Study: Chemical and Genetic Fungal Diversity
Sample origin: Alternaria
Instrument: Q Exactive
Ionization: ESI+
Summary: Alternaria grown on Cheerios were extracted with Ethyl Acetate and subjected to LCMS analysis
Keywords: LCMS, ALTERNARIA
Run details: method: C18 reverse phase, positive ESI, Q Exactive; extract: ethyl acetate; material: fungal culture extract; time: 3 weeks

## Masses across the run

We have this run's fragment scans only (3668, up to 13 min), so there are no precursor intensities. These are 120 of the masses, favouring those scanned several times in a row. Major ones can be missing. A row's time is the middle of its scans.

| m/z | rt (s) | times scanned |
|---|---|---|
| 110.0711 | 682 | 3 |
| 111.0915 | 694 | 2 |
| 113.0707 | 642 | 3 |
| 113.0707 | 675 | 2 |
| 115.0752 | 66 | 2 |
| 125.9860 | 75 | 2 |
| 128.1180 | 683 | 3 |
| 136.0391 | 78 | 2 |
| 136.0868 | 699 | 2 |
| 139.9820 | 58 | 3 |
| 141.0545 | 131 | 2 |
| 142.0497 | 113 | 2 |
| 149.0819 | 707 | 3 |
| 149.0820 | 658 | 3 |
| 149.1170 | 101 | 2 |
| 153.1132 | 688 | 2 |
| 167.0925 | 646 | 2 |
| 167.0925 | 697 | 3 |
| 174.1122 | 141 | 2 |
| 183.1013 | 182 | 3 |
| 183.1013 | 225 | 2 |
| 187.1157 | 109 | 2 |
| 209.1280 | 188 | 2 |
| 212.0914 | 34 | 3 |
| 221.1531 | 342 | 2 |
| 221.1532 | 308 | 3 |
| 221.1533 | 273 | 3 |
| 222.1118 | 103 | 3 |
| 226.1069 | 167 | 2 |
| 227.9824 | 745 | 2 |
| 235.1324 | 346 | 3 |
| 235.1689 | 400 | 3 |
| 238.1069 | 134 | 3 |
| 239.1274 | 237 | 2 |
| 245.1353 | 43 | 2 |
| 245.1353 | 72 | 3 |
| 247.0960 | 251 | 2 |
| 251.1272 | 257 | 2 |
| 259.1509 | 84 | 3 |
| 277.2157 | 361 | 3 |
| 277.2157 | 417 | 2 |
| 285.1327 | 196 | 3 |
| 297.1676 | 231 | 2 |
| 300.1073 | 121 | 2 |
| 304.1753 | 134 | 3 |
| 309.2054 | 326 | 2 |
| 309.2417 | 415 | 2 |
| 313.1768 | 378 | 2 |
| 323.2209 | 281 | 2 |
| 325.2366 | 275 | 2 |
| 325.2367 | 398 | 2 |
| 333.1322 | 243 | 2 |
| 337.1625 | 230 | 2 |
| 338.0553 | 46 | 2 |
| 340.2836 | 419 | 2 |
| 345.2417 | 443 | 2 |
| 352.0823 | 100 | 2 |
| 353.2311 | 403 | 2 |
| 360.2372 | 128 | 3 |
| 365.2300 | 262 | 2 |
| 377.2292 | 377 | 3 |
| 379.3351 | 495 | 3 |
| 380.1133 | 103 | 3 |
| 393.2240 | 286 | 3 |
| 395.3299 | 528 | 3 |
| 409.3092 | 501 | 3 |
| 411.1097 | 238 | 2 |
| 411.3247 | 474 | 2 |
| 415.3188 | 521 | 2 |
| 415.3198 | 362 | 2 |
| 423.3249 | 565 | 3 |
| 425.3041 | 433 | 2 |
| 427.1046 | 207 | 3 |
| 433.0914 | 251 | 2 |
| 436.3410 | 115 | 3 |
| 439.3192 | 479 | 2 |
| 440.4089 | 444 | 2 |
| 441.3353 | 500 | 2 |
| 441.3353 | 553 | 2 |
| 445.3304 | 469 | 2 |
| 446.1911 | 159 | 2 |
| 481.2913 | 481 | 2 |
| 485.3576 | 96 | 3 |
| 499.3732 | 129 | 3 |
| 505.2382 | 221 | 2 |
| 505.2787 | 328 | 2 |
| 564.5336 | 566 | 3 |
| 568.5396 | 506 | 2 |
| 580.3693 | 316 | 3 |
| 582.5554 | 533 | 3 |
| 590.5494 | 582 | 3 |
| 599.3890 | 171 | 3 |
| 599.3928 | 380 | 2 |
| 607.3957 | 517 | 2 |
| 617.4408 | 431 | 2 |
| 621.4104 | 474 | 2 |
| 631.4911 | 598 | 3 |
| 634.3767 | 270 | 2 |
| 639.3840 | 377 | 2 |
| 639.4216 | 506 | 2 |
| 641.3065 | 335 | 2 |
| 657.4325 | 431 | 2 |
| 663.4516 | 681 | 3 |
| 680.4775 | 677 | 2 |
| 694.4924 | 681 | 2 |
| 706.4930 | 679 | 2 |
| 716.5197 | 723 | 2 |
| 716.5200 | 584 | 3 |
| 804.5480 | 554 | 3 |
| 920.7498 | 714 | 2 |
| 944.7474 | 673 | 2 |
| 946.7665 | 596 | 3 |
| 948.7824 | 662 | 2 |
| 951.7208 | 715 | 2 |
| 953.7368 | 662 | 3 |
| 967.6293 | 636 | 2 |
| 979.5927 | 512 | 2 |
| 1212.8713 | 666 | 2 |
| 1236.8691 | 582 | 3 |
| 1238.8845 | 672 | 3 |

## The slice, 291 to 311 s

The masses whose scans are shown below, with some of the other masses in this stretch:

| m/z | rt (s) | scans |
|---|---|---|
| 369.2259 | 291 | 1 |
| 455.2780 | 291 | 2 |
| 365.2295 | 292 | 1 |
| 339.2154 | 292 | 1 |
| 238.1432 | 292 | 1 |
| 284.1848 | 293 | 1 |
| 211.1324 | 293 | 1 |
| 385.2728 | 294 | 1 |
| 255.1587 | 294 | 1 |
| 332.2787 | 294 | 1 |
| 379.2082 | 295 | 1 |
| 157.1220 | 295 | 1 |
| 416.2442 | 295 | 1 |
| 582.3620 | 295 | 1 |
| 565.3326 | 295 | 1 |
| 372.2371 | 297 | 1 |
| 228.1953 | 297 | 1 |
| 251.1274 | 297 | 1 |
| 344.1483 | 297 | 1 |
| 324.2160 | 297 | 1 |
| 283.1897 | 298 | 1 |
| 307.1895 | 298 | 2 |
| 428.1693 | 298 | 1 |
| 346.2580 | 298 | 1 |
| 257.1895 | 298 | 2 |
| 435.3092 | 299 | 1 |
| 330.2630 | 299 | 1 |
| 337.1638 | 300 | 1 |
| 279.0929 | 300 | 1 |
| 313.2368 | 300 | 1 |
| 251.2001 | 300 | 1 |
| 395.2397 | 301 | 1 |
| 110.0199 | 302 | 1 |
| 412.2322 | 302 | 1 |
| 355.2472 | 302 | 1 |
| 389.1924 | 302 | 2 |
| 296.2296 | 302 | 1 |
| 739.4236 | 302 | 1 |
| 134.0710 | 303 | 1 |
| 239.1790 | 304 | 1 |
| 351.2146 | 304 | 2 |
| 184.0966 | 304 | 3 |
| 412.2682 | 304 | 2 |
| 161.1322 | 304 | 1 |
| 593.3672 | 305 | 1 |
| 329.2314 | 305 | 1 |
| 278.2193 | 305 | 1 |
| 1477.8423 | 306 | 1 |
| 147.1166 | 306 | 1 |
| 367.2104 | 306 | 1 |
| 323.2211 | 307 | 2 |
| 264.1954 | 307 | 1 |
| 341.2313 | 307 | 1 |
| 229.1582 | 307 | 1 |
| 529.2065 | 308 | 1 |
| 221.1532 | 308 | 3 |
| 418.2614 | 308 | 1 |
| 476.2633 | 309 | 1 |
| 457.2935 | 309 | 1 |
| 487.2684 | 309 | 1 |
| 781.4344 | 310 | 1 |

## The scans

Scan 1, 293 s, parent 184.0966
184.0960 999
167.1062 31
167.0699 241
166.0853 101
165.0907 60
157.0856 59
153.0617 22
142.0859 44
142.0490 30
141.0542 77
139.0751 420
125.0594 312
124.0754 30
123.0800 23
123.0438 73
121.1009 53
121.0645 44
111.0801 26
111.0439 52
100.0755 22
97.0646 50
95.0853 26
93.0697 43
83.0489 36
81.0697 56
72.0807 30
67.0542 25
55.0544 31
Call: Ion C9H14NO3+, likely [M+H]+ of C9H13NO3; structure open. (p = 0.93).
Annotated peaks: m/z 55.0544 C4H7+; m/z 67.0542 C5H7+; m/z 72.0807 C4H10N+; m/z 81.0697 C6H9+; m/z 83.0489 C5H7O+; m/z 93.0697 C7H9+ (loss of C2H5NO3); m/z 95.0853 C7H11+ (loss of C2H3NO3); m/z 97.0646 C6H9O+ (loss of C3H5NO2); m/z 100.0755 C5H10NO+ (loss of C4H4O2); m/z 111.0439 C6H7O2+ (loss of C3H7NO); m/z 111.0801 C7H11O+ (loss of C2H3NO2); m/z 121.0645 C8H9O+ (loss of CH5NO2); m/z 123.0438 C7H7O2+ (loss of C2H7NO); m/z 123.0800 C8H11O+ (loss of CH3NO2); m/z 124.0754 C7H10NO+ (loss of C2H4O2); m/z 125.0594 C7H9O2+ (loss of C2H5NO); m/z 139.0751 C8H11O2+ (loss of CH3NO); m/z 141.0542 C7H9O3+ (loss of C2H5N); m/z 142.0490 C6H8NO3+ (loss of C3H6); m/z 142.0859 C7H12NO2+ (loss of C2H2O); m/z 157.0856 C8H13O3+ (loss of HCN); m/z 166.0853 C9H12NO2+ (loss of H2O); m/z 167.0699 C9H11O3+ (loss of NH3); m/z 184.0960 C9H14NO3+ (precursor)
Possible structures for C9H13NO3 [M+H]+ (probability): 3-Aipta, CC(=O)C1=C(O)C(C(C)C)NC1=O, p=20%; none of these, p=80%

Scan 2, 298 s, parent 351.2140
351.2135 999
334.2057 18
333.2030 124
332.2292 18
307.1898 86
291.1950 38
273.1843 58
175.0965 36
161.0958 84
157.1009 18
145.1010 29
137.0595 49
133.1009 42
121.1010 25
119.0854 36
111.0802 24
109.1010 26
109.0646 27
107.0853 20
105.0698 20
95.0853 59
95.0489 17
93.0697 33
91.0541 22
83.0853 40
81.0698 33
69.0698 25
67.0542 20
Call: Best ion formula, uncertain: C18H32NaO5+. Another ion of the same compound would help confirm this. (p = 0.88).
Annotated peaks: m/z 67.0542 C5H7+; m/z 69.0698 C5H9+; m/z 81.0698 C6H9+; m/z 83.0853 C6H11+; m/z 91.0541 C7H7+; m/z 93.0697 C7H9+; m/z 95.0489 C6H7O+; m/z 95.0853 C7H11+; m/z 105.0698 C8H9+; m/z 107.0853 C8H11+; m/z 109.0646 C7H9O+; m/z 109.1010 C8H13+; m/z 111.0802 C7H11O+; m/z 119.0854 C9H11+; m/z 133.1009 C10H13+; m/z 137.0595 C8H9O2+; m/z 145.1010 C11H13+; m/z 157.1009 C12H13+; m/z 161.0958 C11H13O+; m/z 175.0965 C8H15O4+; m/z 273.1843 C18H25O2+; m/z 291.1950 C18H27O3+; m/z 333.2030 C18H30NaO4+ (loss of H2O); m/z 351.2135 C18H32NaO5+ (precursor)

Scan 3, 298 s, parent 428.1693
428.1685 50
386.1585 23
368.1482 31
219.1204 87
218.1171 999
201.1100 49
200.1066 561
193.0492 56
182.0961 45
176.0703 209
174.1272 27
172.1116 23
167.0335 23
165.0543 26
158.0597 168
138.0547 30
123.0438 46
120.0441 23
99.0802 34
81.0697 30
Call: Ion C23H26NO7+, likely [M+H]+ of C23H25NO7; structure open. (p = 0.83).
Annotated peaks: m/z 123.0438 C7H7O2+; m/z 158.0597 C10H8NO+; m/z 176.0703 C10H10NO2+; m/z 182.0961 C13H12N+; m/z 193.0492 C10H9O4+; m/z 200.1066 C13H14NO+; m/z 218.1171 C13H16NO2+; m/z 428.1685 C23H26NO7+ (precursor)
Possible structures for C23H25NO7 [M+H]+ (probability): CC1CCCC(Nc2ccccc2C(=O)O)CC(=O)c2c(O)cc(O)cc2CC(=O)O1 (in silico), p=18%; none of these, p=82%

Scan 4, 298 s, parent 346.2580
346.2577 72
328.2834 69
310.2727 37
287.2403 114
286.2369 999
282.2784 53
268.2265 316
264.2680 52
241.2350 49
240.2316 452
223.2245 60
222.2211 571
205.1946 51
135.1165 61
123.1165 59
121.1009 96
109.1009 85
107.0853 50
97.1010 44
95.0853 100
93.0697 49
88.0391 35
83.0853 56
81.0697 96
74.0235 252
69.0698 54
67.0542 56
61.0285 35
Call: Ion C18H36NO5+, likely [M+H]+ of C18H35NO5; structure open. (p = 0.87).
Annotated peaks: m/z 67.0542 C5H7+; m/z 69.0698 C5H9+; m/z 74.0235 C2H4NO2+; m/z 81.0697 C6H9+; m/z 83.0853 C6H11+; m/z 93.0697 C7H9+; m/z 95.0853 C7H11+; m/z 97.1010 C7H13+; m/z 107.0853 C8H11+; m/z 109.1009 C8H13+; m/z 123.1165 C9H15+; m/z 135.1165 C10H15+; m/z 205.1946 C15H25+; m/z 222.2211 C15H28N+; m/z 240.2316 C15H30NO+; m/z 268.2265 C16H30NO2+ (loss of C2H6O3); m/z 286.2369 C16H32NO3+ (loss of C2H4O2); m/z 346.2577 C18H36NO5+ (precursor)

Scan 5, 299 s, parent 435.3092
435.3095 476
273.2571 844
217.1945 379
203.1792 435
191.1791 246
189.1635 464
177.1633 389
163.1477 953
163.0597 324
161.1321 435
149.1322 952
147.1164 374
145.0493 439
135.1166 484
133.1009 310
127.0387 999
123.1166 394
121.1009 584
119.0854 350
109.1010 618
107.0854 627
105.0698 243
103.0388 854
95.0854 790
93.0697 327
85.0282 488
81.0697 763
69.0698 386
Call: Ion formula C26H43O5+; adduct and structure open. (p = 0.95). Likely class: Prenol lipids.
Annotated peaks: m/z 69.0698 C5H9+; m/z 81.0697 C6H9+; m/z 85.0282 C4H5O2+; m/z 93.0697 C7H9+; m/z 95.0854 C7H11+; m/z 103.0388 C4H7O3+; m/z 105.0698 C8H9+; m/z 107.0854 C8H11+; m/z 109.1010 C8H13+; m/z 119.0854 C9H11+; m/z 123.1166 C9H15+; m/z 127.0387 C6H7O3+; m/z 133.1009 C10H13+; m/z 135.1166 C10H15+; m/z 145.0493 C6H9O4+; m/z 147.1164 C11H15+; m/z 149.1322 C11H17+; m/z 161.1321 C12H17+; m/z 163.0597 C6H11O5+; m/z 163.1477 C12H19+; m/z 177.1633 C13H21+; m/z 189.1635 C14H21+; m/z 191.1791 C14H23+; m/z 203.1792 C15H23+; m/z 217.1945 C16H25+; m/z 273.2571 C20H33+; m/z 435.3095 C26H43O5+ (precursor)

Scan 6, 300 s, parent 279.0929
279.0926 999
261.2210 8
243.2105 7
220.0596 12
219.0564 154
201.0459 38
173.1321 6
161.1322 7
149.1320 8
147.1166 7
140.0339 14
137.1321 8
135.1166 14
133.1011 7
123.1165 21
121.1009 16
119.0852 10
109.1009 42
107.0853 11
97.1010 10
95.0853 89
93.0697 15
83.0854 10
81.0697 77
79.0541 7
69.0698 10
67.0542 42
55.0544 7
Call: Ion formula C18H16OP+; adduct and structure open.

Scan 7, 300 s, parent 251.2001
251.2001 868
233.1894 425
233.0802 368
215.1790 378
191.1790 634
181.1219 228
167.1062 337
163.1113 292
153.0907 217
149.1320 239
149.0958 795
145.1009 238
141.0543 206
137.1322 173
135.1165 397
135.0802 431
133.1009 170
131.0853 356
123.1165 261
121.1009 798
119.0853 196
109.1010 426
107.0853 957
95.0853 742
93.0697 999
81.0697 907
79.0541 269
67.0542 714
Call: Ion formula C16H27O2+; adduct and structure open. (p = 1.00). Likely class: Fatty Acyls.
Annotated peaks: m/z 67.0542 C5H7+; m/z 79.0541 C6H7+; m/z 81.0697 C6H9+; m/z 93.0697 C7H9+; m/z 95.0853 C7H11+; m/z 107.0853 C8H11+; m/z 109.1010 C8H13+; m/z 119.0853 C9H11+; m/z 123.1165 C9H15+; m/z 131.0853 C10H11+; m/z 133.1009 C10H13+; m/z 135.0802 C9H11O+; m/z 135.1165 C10H15+; m/z 137.1322 C10H17+; m/z 149.0958 C10H13O+; m/z 149.1320 C11H17+; m/z 153.0907 C9H13O2+ (loss of C7H14); m/z 163.1113 C11H15O+ (loss of C5H12O); m/z 167.1062 C10H15O2+ (loss of C6H12); m/z 181.1219 C11H17O2+ (loss of C5H10); m/z 191.1790 C14H23+ (loss of C2H4O2); m/z 215.1790 C16H23+ (loss of 2 H2O); m/z 233.1894 C16H25O+ (loss of H2O); m/z 251.2001 C16H27O2+ (precursor)

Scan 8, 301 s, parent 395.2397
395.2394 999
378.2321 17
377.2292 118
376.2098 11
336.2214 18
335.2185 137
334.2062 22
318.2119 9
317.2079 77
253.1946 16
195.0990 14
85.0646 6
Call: Ion C20H36NaO6+, likely [M+Na]+ of C20H36O6; structure open. (p = 0.98).
Annotated peaks: m/z 85.0646 C5H9O+; m/z 195.0990 C9H16NaO3+; m/z 253.1946 C19H25+; m/z 317.2079 C18H30NaO3+ (loss of C2H6O3); m/z 335.2185 C18H32NaO4+ (loss of C2H4O2); m/z 377.2292 C20H34NaO5+ (loss of H2O); m/z 395.2394 C20H36NaO6+ (precursor)

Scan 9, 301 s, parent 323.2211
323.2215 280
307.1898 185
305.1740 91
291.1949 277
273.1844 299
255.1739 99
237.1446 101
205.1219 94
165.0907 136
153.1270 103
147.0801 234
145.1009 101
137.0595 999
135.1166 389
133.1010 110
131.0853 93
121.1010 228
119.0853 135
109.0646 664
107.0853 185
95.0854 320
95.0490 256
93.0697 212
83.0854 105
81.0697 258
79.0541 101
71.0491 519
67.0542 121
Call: Ion formula C19H31O4+; adduct and structure open. (p = 1.00).
Annotated peaks: m/z 67.0542 C5H7+; m/z 71.0491 C4H7O+; m/z 79.0541 C6H7+; m/z 81.0697 C6H9+; m/z 83.0854 C6H11+; m/z 93.0697 C7H9+; m/z 95.0490 C6H7O+; m/z 95.0854 C7H11+; m/z 107.0853 C8H11+; m/z 109.0646 C7H9O+; m/z 119.0853 C9H11+; m/z 131.0853 C10H11+; m/z 133.1010 C10H13+; m/z 135.1166 C10H15+; m/z 137.0595 C8H9O2+; m/z 145.1009 C11H13+; m/z 147.0801 C10H11O+; m/z 153.1270 C10H17O+; m/z 165.0907 C10H13O2+; m/z 205.1219 C13H17O2+; m/z 255.1739 C18H23O+; m/z 273.1844 C18H25O2+; m/z 291.1949 C18H27O3+ (loss of CH4O); m/z 307.1898 C18H27O4+ (loss of CH4); m/z 323.2215 C19H31O4+ (precursor)

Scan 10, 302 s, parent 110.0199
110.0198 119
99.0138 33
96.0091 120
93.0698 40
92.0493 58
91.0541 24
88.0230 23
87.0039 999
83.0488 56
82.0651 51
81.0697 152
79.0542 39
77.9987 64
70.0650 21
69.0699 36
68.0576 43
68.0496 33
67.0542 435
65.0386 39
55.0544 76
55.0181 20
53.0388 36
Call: No formula scored well. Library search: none.

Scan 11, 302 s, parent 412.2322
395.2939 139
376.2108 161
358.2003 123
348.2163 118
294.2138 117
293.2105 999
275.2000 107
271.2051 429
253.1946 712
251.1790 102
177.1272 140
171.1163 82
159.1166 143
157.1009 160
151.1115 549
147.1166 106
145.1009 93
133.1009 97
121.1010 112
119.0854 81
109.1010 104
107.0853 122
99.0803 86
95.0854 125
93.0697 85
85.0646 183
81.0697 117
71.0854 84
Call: Ion C21H34NO7+, likely [M+NH4]+ of C21H30O7; structure open. A better scan would help confirm this. (p = 0.90).
Annotated peaks: m/z 71.0854 C5H11+; m/z 81.0697 C6H9+; m/z 85.0646 C5H9O+; m/z 93.0697 C7H9+; m/z 95.0854 C7H11+; m/z 99.0803 C6H11O+; m/z 107.0853 C8H11+; m/z 109.1010 C8H13+; m/z 119.0854 C9H11+; m/z 133.1009 C10H13+; m/z 145.1009 C11H13+; m/z 147.1166 C11H15+; m/z 151.1115 C10H15O+; m/z 157.1009 C12H13+; m/z 159.1166 C12H15+; m/z 171.1163 C13H15+; m/z 177.1272 C12H17O+; m/z 251.1790 C19H23+; m/z 253.1946 C19H25+; m/z 271.2051 C19H27O+; m/z 275.2000 C18H27O2+; m/z 293.2105 C18H29O3+; m/z 348.2163 C20H30NO4+ (loss of CH2O2 + H2O); m/z 358.2003 C21H28NO4+ (loss of 3 H2O); m/z 376.2108 C21H30NO5+ (loss of 2 H2O)

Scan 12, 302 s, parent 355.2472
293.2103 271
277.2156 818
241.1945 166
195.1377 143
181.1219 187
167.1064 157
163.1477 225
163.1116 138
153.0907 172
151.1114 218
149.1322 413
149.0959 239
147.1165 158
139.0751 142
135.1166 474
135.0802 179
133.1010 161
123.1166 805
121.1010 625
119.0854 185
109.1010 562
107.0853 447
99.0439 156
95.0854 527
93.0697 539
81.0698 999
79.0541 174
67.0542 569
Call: Ion C20H35O5+, likely [M+H]+ of C20H34O5; structure open. A better scan would help confirm this. (p = 0.74).
Annotated peaks: m/z 67.0542 C5H7+; m/z 79.0541 C6H7+; m/z 81.0698 C6H9+; m/z 93.0697 C7H9+; m/z 95.0854 C7H11+; m/z 99.0439 C5H7O2+; m/z 107.0853 C8H11+; m/z 109.1010 C8H13+; m/z 119.0854 C9H11+; m/z 123.1166 C9H15+; m/z 133.1010 C10H13+; m/z 135.0802 C9H11O+; m/z 135.1166 C10H15+; m/z 139.0751 C8H11O2+; m/z 147.1165 C11H15+; m/z 149.0959 C10H13O+; m/z 149.1322 C11H17+; m/z 151.1114 C10H15O+; m/z 153.0907 C9H13O2+; m/z 163.1116 C11H15O+; m/z 163.1477 C12H19+; m/z 167.1064 C10H15O2+; m/z 181.1219 C11H17O2+; m/z 195.1377 C12H19O2+; m/z 241.1945 C18H25+; m/z 277.2156 C18H29O2+ (loss of C2H6O3); m/z 293.2103 C18H29O3+ (loss of C2H6O2)

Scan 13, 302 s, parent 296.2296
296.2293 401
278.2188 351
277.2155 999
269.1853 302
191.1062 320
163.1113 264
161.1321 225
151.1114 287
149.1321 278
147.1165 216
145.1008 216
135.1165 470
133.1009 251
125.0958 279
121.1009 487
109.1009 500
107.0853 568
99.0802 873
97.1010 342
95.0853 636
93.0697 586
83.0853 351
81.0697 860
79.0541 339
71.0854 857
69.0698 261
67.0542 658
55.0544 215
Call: Ion formula C18H31O3+; adduct and structure open. What was isolated is the M+1 isotope of that ion. (p = 0.97)

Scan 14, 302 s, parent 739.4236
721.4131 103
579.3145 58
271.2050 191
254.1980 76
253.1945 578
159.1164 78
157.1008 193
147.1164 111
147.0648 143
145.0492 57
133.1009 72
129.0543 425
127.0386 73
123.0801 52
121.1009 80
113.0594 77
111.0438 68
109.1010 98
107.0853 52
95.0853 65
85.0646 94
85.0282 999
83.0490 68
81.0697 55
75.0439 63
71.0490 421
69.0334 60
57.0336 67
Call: [M+H]+ of C39H62O13; a weak lead is CC1OC(OC2C(OC3CCC4(C)C(=CCC5C4CCC4(C)C5CC5OC6(CCC(CO)CO6)C(C)C54)C3)OC(CO)C(O)C2O)C(O)C(O)C1O or something close to it. (p = 0.52). Likely class: Steroids and steroid derivatives.
Annotated peaks: m/z 57.0336 C3H5O+; m/z 69.0334 C4H5O+; m/z 71.0490 C4H7O+; m/z 75.0439 C3H7O2+; m/z 81.0697 C6H9+; m/z 83.0490 C5H7O+; m/z 85.0282 C4H5O2+; m/z 85.0646 C5H9O+; m/z 95.0853 C7H11+; m/z 107.0853 C8H11+; m/z 109.1010 C8H13+; m/z 111.0438 C6H7O2+; m/z 113.0594 C6H9O2+; m/z 123.0801 C8H11O+; m/z 127.0386 C6H7O3+; m/z 129.0543 C6H9O3+; m/z 133.1009 C10H13+; m/z 145.0492 C6H9O4+; m/z 147.0648 C6H11O4+; m/z 147.1164 C11H15+; m/z 157.1008 C12H13+; m/z 159.1164 C12H15+; m/z 253.1945 C19H25+; m/z 271.2050 C19H27O+; m/z 579.3145 C31H47O10+; m/z 721.4131 C39H61O12+ (loss of H2O)

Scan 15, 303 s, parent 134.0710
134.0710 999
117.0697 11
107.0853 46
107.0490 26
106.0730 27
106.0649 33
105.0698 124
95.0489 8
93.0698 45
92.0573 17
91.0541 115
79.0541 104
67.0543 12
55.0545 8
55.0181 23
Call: Ion C7H8N3+, likely [M+H]+ of C7H7N3; structure open.

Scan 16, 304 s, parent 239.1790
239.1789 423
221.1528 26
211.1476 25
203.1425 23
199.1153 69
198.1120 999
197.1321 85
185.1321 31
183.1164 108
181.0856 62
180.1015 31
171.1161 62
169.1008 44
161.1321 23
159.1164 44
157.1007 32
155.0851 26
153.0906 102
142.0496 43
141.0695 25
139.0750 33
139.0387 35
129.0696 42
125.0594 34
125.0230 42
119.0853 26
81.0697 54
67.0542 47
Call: Best ion formula, uncertain: C18H23+. May be an in-source fragment. Some main peaks are unassigned, so the spectrum may be mixed.

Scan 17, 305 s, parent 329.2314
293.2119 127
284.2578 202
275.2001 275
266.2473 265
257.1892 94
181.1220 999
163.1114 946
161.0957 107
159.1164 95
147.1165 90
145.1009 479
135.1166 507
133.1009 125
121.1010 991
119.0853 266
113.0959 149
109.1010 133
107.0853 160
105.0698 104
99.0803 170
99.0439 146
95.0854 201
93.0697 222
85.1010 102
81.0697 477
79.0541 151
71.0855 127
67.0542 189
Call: A weak lead: FA 18:2;O3, C18H32O5, [M+H]+. A better scan would help confirm this. (p = 0.67).
Annotated peaks: m/z 67.0542 C5H7+; m/z 71.0855 C5H11+; m/z 79.0541 C6H7+; m/z 81.0697 C6H9+; m/z 85.1010 C6H13+; m/z 93.0697 C7H9+; m/z 95.0854 C7H11+; m/z 99.0439 C5H7O2+; m/z 99.0803 C6H11O+; m/z 105.0698 C8H9+; m/z 107.0853 C8H11+; m/z 109.1010 C8H13+; m/z 113.0959 C7H13O+; m/z 119.0853 C9H11+; m/z 133.1009 C10H13+; m/z 135.1166 C10H15+; m/z 145.1009 C11H13+; m/z 147.1165 C11H15+; m/z 159.1164 C12H15+; m/z 161.0957 C11H13O+; m/z 163.1114 C11H15O+; m/z 181.1220 C11H17O2+; m/z 257.1892 C18H25O+; m/z 275.2001 C18H27O2+ (loss of 3 H2O)

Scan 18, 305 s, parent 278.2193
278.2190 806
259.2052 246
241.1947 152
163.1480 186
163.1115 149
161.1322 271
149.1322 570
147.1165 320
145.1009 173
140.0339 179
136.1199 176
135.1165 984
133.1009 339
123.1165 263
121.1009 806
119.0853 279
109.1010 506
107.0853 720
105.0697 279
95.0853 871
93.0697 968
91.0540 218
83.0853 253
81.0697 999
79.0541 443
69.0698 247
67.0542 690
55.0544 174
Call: Ion formula C18H29O2+; adduct and structure open. What was isolated is the M+1 isotope of that ion. (p = 0.94)

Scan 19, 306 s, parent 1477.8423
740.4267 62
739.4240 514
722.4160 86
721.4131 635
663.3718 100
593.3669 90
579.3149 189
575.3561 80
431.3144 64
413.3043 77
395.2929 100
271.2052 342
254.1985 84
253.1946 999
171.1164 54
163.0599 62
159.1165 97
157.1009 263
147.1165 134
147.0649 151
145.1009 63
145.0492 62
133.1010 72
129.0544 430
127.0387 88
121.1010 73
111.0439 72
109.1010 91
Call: Elutes with scan 14, and the two masses fit one molecule, C39H62O13, as [M+H]+ there and [2M+H]+ here. That would make the ion C78H125O26+.
Annotated peaks: m/z 109.1010 C8H13+; m/z 111.0439 C6H7O2+; m/z 127.0387 C6H7O3+; m/z 129.0544 C6H9O3+; m/z 133.1010 C10H13+; m/z 145.0492 C6H9O4+; m/z 145.1009 C11H13+; m/z 147.0649 C6H11O4+; m/z 147.1165 C11H15+; m/z 157.1009 C12H13+; m/z 159.1165 C12H15+; m/z 163.0599 C6H11O5+; m/z 171.1164 C13H15+; m/z 253.1946 C19H25+; m/z 271.2052 C19H27O+; m/z 395.2929 C27H39O2+; m/z 413.3043 C27H41O3+; m/z 431.3144 C27H43O4+

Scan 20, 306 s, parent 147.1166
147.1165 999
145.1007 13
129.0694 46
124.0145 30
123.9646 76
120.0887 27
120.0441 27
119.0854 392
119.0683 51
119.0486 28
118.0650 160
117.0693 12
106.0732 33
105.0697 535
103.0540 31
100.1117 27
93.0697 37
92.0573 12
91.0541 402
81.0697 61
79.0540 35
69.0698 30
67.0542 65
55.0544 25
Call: Ion formula C11H15+; adduct and structure open. (p = 1.00).
Annotated peaks: m/z 55.0544 C4H7+ (loss of C7H8); m/z 67.0542 C5H7+ (loss of C6H8); m/z 69.0698 C5H9+ (loss of C6H6); m/z 79.0540 C6H7+ (loss of C5H8); m/z 81.0697 C6H9+ (loss of C5H6); m/z 91.0541 C7H7+ (loss of C4H8); m/z 93.0697 C7H9+ (loss of C4H6); m/z 103.0540 C8H7+ (loss of C3H8); m/z 105.0697 C8H9+ (loss of C3H6); m/z 119.0854 C9H11+ (loss of C2H4); m/z 147.1165 C11H15+ (precursor)

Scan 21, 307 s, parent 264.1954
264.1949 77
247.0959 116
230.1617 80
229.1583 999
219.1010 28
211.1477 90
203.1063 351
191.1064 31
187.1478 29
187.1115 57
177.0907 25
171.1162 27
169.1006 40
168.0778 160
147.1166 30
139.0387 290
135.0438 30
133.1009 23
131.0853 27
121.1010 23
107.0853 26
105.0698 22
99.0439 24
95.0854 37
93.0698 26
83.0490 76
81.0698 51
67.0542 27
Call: Ion C16H26NO2+, likely [M+NH4]+ of C16H22O2; structure open. (p = 0.96).
Annotated peaks: m/z 81.0698 C6H9+; m/z 83.0490 C5H7O+; m/z 187.1115 C13H15O+; m/z 211.1477 C16H19+ (loss of 2 H2O + NH3); m/z 229.1583 C16H21O+ (loss of H2O + NH3); m/z 264.1949 C16H26NO2+ (precursor)

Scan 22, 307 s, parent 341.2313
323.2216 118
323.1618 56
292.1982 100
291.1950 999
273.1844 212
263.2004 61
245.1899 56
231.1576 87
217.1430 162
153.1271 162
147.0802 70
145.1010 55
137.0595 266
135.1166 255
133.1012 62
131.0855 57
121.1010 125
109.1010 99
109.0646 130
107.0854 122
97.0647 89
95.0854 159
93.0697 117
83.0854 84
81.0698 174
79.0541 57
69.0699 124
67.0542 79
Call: Ion C19H33O5+, likely [M+H]+ of C19H32O5; structure open. (p = 0.81).
Annotated peaks: m/z 67.0542 C5H7+; m/z 69.0699 C5H9+; m/z 79.0541 C6H7+; m/z 81.0698 C6H9+; m/z 83.0854 C6H11+; m/z 93.0697 C7H9+; m/z 95.0854 C7H11+; m/z 97.0647 C6H9O+; m/z 107.0854 C8H11+; m/z 109.0646 C7H9O+; m/z 109.1010 C8H13+; m/z 131.0855 C10H11+; m/z 133.1012 C10H13+; m/z 135.1166 C10H15+; m/z 137.0595 C8H9O2+; m/z 145.1010 C11H13+; m/z 147.0802 C10H11O+; m/z 153.1271 C10H17O+; m/z 217.1430 C11H21O4+; m/z 245.1899 C17H25O+; m/z 263.2004 C17H27O2+ (loss of C2H6O3); m/z 273.1844 C18H25O2+; m/z 291.1950 C18H27O3+; m/z 323.2216 C19H31O4+ (loss of H2O)

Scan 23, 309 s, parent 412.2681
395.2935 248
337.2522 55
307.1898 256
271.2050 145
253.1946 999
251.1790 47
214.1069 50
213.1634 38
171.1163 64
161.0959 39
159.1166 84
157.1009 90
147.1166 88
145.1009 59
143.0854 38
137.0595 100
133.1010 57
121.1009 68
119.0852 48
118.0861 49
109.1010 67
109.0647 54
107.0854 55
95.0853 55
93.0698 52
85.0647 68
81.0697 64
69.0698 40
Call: Ion C22H38NO6+, likely [M+NH4]+ of C22H34O6; structure open. A better scan would help confirm this. (p = 0.84).
Annotated peaks: m/z 69.0698 C5H9+; m/z 81.0697 C6H9+; m/z 85.0647 C5H9O+; m/z 93.0698 C7H9+; m/z 95.0853 C7H11+; m/z 107.0854 C8H11+; m/z 109.0647 C7H9O+; m/z 109.1010 C8H13+; m/z 119.0852 C9H11+; m/z 133.1010 C10H13+; m/z 137.0595 C8H9O2+; m/z 145.1009 C11H13+; m/z 147.1166 C11H15+; m/z 157.1009 C12H13+; m/z 159.1166 C12H15+; m/z 171.1163 C13H15+; m/z 214.1069 C10H16NO4+; m/z 251.1790 C19H23+; m/z 253.1946 C19H25+; m/z 271.2050 C19H27O+; m/z 307.1898 C18H27O4+

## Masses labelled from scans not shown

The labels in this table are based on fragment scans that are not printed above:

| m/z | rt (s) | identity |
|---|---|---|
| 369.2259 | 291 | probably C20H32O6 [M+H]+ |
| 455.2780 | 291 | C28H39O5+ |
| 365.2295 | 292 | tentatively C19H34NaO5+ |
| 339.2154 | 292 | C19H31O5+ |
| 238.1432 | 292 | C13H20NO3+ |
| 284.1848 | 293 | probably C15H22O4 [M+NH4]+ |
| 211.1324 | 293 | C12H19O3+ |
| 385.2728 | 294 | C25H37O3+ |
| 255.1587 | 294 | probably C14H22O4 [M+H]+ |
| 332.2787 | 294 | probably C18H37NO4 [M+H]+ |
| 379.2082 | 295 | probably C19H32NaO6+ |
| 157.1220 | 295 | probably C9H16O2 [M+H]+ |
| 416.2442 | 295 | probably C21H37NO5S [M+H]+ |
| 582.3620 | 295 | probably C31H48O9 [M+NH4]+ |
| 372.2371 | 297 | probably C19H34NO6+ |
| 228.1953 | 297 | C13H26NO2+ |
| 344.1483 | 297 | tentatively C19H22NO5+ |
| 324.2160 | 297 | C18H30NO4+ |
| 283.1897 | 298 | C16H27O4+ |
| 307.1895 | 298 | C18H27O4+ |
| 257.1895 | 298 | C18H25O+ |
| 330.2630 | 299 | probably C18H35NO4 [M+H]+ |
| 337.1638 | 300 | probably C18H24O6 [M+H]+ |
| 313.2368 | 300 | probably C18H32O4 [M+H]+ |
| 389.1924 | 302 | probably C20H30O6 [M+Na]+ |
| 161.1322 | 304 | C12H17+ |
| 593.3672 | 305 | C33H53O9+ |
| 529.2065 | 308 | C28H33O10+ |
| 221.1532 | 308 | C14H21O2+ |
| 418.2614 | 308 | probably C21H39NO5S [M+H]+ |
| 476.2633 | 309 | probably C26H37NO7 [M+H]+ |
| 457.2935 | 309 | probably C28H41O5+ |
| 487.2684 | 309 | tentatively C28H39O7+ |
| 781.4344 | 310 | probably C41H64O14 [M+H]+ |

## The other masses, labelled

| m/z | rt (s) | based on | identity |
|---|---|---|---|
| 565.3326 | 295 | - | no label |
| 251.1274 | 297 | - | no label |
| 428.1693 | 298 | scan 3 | probably C23H25NO7 [M+H]+ |
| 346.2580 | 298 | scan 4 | probably C18H35NO5 [M+H]+ |
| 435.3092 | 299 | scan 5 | C26H43O5+ |
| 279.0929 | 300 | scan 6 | probably C18H16OP+ |
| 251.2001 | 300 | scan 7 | C16H27O2+ |
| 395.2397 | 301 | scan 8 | probably C20H36O6 [M+Na]+ |
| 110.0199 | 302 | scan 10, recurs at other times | no label (perhaps background, or a peak's tail) |
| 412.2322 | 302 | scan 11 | probably C21H30O7 [M+NH4]+ |
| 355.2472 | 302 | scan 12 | probably C20H34O5 [M+H]+ |
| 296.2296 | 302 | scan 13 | perhaps an isotope peak of C18H31O3+ |
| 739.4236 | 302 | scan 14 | tentatively CC1OC(OC2C(OC3CCC4(C)C(=CCC5C4CCC4(C)C5CC5OC6(CCC(CO)CO6)C(C)C54)C3)OC(CO)C(O)C2O)C(O)C(O)C1O or an isomer, C39H62O13 [M+H]+ |
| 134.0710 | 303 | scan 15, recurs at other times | probably C7H7N3 [M+H]+ (perhaps background, or a peak's tail) |
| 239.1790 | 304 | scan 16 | tentatively C18H23+ (the spectrum may be mixed) |
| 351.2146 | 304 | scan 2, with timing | probably [M+Na]+ of the molecule that gives 329.2314 (tentatively FA 18:2;O3) |
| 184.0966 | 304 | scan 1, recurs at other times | probably C9H13NO3 [M+H]+ (perhaps background, or a peak's tail) |
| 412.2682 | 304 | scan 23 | probably C22H34O6 [M+NH4]+ |
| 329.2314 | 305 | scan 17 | tentatively FA 18:2;O3, C18H32O5 [M+H]+ |
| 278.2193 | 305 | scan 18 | perhaps an isotope peak of C18H29O2+ |
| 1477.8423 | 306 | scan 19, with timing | probably [2M+H]+ of the molecule that gives 739.4236 (C39H62O13) |
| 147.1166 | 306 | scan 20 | C11H15+ |
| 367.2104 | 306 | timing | probably [M+H]+ of the molecule that gives 389.1924 (C20H30O6) |
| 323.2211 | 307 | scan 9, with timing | probably [M+H-H2O]+ of the molecule that gives 341.2313 (C19H32O5) |
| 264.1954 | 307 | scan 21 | probably C16H22O2 [M+NH4]+ |
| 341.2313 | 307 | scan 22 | probably C19H32O5 [M+H]+ |
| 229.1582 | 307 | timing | probably [M+H-H2O]+ of the molecule that gives 264.1954 (C16H22O2) |

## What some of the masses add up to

- At 302 s, 2 masses probably come from one molecule, C20H30O6: 389.1924 [M+Na]+ and 367.2104 [M+H]+.
- At 302 s, 2 masses probably come from one molecule, tentatively CC1OC(OC2C(OC3CCC4(C)C(=CCC5C4CCC4(C)C5CC5OC6(CCC(CO)CO6)C(C)C54)C3)OC(CO)C(O)C2O)C(O)C(O)C1O or an isomer (C39H62O13): 739.4236 [M+H]+ and 1477.8423 [2M+H]+.
- At 305 s, 2 masses probably come from one molecule, tentatively FA 18:2;O3 (C18H32O5): 329.2314 [M+H]+ and 351.2146 [M+Na]+.
- At 307 s, 2 masses probably come from one molecule, C16H22O2: 264.1954 [M+NH4]+ and 229.1582 [M+H-H2O]+.
- At 307 s, 2 masses probably come from one molecule, C19H32O5: 341.2313 [M+H]+ and 323.2211 [M+H-H2O]+.